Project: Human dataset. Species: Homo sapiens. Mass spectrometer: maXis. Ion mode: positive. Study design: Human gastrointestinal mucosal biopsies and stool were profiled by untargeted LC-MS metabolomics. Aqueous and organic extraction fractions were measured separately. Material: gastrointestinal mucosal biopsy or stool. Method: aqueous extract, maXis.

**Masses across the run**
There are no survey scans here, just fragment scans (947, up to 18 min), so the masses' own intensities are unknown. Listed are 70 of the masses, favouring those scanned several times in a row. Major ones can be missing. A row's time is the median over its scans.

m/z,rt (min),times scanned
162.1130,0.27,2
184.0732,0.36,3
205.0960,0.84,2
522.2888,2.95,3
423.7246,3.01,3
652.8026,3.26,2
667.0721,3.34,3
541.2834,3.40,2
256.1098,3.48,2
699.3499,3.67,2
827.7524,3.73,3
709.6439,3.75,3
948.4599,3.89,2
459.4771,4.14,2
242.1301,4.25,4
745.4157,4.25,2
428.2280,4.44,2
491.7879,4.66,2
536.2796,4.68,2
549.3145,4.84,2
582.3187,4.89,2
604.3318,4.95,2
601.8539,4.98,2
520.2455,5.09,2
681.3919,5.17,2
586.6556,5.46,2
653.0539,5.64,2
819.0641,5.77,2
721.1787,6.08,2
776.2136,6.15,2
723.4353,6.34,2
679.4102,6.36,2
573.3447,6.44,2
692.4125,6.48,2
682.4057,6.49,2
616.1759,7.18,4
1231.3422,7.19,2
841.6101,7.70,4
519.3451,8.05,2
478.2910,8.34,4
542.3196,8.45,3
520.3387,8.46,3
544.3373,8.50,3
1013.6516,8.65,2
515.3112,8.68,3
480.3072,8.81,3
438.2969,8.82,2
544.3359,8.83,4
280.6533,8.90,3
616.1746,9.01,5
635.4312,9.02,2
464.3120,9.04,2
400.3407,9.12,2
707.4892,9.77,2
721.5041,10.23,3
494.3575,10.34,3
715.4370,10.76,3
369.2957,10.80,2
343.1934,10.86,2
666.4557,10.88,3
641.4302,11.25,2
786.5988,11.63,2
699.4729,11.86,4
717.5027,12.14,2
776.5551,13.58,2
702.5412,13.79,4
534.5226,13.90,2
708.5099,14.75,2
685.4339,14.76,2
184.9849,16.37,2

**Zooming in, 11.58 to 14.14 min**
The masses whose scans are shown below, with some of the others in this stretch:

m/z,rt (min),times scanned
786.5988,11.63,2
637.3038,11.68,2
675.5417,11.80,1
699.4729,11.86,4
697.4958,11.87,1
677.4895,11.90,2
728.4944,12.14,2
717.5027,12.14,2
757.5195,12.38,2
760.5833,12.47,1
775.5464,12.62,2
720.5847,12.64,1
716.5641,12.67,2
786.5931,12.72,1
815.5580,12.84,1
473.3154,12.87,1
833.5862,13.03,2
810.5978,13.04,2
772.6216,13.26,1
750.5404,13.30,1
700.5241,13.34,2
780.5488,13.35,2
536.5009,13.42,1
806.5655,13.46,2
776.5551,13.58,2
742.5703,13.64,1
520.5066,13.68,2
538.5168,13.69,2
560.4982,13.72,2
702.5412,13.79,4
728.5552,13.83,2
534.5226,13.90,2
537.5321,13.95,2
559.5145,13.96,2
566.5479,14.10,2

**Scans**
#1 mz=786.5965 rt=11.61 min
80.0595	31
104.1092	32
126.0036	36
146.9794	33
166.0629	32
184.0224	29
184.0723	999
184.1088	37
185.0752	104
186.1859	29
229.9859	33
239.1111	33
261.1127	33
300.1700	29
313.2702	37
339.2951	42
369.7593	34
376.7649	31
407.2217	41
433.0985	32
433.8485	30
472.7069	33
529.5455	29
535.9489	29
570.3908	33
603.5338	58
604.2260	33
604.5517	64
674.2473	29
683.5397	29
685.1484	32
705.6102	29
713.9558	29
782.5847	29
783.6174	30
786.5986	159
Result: Peaks explained: 603.5338 C39H71O4+, 184.0723 C5H15NO4P+. Composition C44H85NO8P+; not identified further. Likely class: Glycerophospholipids.

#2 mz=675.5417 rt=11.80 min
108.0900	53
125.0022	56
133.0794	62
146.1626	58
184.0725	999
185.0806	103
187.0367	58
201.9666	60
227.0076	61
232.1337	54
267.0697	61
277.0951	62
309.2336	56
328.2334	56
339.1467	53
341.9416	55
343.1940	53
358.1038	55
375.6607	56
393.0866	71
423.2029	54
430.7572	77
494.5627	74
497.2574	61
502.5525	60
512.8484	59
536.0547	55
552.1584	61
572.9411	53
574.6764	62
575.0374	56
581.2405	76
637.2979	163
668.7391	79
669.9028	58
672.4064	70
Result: Lipid: SM 32:1;O2 (C37H75N2O6P, [M+H]+). Sum composition; the individual chains are not resolved.

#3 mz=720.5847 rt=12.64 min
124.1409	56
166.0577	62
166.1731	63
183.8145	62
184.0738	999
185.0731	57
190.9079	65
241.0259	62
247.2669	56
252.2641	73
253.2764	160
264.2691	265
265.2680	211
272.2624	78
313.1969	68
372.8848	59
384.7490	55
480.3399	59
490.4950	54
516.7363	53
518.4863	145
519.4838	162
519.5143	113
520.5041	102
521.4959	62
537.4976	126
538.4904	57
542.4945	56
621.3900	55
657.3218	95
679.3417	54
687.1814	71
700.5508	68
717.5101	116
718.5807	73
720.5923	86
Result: Fragments: 521.4959 C34H65O3+, 519.5143 C35H67O2+, 264.2691 C18H34N+, 184.0738 C5H15NO4P+. [M+H]+ of PC O-32:0, C40H82NO7P (rule-based lipid annotation).

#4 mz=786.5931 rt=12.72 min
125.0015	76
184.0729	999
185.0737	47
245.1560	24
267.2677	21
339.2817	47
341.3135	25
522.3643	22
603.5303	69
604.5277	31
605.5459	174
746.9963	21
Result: Assigned product ions: 184.0729 C5H15NO4P+, 125.0015 C2H6O4P+. Composition C44H85NO8P+; not identified further. Likely class: Glycerophospholipids.

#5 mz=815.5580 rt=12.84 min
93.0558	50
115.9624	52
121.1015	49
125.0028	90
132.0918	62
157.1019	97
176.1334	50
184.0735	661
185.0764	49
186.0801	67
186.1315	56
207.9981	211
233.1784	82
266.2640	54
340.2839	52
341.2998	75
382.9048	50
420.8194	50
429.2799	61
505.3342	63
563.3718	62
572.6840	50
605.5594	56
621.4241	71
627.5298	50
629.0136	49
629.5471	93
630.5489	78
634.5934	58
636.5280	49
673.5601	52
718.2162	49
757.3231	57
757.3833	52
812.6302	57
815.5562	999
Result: Low-mass fragments fit 157.1019 C12H13+, 121.1015 C9H13+.

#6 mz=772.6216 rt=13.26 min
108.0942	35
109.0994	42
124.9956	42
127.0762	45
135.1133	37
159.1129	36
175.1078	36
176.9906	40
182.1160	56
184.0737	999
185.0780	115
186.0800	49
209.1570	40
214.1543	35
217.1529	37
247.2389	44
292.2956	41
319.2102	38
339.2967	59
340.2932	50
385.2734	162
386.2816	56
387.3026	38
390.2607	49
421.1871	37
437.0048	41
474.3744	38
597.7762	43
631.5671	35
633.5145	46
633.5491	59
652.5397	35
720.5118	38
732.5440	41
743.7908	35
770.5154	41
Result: Lipid: PC O-36:2 (C44H86NO7P, [M+H]+).

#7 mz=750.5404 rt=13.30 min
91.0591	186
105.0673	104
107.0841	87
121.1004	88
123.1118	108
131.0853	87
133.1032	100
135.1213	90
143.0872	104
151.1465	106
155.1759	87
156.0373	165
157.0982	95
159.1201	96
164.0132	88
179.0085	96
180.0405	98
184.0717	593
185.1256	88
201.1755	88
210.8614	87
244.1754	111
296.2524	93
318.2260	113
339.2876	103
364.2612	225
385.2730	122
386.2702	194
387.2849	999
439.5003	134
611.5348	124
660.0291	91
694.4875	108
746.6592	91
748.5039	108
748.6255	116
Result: Assigned product ions: 694.4875 C39H69NO7P+, 364.2612 C18H39NO4P+, 143.0872 C11H11+. Composition C43H77NO7P+; not identified further. Likely class: Glycerophospholipids.

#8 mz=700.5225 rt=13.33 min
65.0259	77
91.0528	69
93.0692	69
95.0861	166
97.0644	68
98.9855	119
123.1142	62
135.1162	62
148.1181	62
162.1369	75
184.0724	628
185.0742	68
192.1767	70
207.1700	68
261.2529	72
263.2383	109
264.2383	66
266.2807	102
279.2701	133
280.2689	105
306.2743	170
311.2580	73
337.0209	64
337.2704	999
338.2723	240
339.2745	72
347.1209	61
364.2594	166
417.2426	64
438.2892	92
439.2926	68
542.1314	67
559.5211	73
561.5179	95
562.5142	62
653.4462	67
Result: Assigned product ions: 364.2594 C18H39NO4P+, 184.0724 C5H15NO4P+, 95.0861 C7H11+. Ion formula probably C39H75NO7P+.

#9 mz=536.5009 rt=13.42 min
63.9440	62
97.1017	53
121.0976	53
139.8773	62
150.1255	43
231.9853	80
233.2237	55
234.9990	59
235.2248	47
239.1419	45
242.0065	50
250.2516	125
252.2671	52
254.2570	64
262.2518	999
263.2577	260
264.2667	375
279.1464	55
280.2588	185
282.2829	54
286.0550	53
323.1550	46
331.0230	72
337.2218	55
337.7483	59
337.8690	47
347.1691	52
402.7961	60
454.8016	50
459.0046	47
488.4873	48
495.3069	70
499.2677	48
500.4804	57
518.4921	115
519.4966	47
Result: ceramide; Cer 34:2;O2; C34H65NO3; [M+H]+. Only the total of carbons and double bonds is known.

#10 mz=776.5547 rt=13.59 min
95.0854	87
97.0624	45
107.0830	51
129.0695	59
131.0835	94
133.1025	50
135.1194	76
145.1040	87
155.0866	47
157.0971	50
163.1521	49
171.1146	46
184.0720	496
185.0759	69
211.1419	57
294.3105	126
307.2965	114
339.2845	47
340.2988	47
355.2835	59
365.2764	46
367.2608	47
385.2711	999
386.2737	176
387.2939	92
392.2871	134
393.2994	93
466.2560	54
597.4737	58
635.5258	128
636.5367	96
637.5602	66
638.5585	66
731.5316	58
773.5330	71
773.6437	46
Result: Fragment formulas: 393.2994 C24H41O4+, 385.2711 C18H42O6P+, 95.0854 C7H11+. Composition C45H79NO7P+; not identified further. Likely class: Glycerophospholipids.

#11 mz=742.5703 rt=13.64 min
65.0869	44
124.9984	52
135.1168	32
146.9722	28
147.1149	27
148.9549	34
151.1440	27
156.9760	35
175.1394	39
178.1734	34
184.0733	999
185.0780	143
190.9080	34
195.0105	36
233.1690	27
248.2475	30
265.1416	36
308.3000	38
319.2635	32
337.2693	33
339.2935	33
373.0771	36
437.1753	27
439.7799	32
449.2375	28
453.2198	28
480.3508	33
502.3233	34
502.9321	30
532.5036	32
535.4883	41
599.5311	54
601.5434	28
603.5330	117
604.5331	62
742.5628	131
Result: Fragment formulas: 604.5331 C38H70NO4+, 535.4883 C31H68O4P+, 184.0733 C5H15NO4P+. Lipid: PC O-34:3 (C42H80NO7P, [M+H]+).

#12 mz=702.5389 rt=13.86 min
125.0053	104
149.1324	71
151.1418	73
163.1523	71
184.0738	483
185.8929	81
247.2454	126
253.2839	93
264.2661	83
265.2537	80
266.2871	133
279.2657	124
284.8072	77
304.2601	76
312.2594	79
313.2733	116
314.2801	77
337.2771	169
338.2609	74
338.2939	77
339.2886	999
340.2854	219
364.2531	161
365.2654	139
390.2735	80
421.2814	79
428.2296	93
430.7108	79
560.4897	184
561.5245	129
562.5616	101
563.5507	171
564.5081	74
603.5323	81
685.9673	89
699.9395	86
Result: Composition C39H77NO7P+; not identified further.

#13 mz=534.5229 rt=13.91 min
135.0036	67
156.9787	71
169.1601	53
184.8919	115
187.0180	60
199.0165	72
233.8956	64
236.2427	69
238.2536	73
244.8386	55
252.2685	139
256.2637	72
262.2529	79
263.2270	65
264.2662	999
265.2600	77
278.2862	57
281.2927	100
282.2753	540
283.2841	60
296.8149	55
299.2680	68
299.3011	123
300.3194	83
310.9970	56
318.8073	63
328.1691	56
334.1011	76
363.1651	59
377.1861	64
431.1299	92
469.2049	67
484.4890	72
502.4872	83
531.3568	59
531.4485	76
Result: [M+H-H2O]+ of Cer 18:1;O2/17:0, C35H69NO3 (rule-based lipid annotation).

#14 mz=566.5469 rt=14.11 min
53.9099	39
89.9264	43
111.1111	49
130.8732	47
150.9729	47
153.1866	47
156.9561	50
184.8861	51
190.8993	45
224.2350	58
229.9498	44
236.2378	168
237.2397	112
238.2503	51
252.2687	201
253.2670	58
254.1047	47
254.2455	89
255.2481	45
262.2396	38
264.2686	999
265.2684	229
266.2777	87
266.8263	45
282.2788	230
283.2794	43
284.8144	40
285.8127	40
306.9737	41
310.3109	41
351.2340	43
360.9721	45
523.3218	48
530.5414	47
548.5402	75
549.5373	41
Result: ceramide; Cer 18:1;O2/18:0; C36H71NO3; [M+H]+.

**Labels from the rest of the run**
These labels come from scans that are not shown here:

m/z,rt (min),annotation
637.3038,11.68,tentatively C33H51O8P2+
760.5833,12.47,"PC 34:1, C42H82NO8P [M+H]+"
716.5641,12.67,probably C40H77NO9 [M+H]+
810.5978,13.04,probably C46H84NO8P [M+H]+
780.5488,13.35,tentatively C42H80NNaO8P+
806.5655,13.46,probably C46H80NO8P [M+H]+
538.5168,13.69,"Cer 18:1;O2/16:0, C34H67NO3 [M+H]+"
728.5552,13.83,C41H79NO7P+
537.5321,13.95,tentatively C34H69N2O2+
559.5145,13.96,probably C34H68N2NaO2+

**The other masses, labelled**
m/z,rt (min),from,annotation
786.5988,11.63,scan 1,C44H85NO8P+
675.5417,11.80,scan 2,"SM 32:1;O2, C37H75N2O6P [M+H]+"
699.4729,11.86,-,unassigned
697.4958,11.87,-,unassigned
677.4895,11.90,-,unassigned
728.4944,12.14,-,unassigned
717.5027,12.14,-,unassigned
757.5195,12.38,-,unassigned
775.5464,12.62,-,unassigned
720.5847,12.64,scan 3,"PC O-32:0, C40H82NO7P [M+H]+"
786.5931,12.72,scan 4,C44H85NO8P+
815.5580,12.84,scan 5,unassigned
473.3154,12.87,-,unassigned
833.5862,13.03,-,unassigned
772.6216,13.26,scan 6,"PC O-36:2, C44H86NO7P [M+H]+"
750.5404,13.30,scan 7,C43H77NO7P+
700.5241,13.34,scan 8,tentatively C39H75NO7P+
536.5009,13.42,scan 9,"Cer 34:2;O2, C34H65NO3 [M+H]+"
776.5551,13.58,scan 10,C45H79NO7P+
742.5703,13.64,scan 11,"PC O-34:3, C42H80NO7P [M+H]+"
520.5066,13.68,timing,probably [M+H-H2O]+ of the molecule that gives 538.5168 (Cer 18:1;O2/16:0)
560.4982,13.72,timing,probably [M+Na]+ of the molecule that gives 538.5168 (Cer 18:1;O2/16:0)
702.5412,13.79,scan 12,C39H77NO7P+
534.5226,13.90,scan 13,"Cer 18:1;O2/17:0, C35H69NO3 [M+H-H2O]+"
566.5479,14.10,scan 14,"Cer 18:1;O2/18:0, C36H71NO3 [M+H]+"

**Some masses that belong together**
- At 13.69 min, 3 masses probably come from one molecule, Cer 18:1;O2/16:0 (C34H67NO3): 538.5168 [M+H]+, 560.4982 [M+Na]+ and 520.5066 [M+H-H2O]+.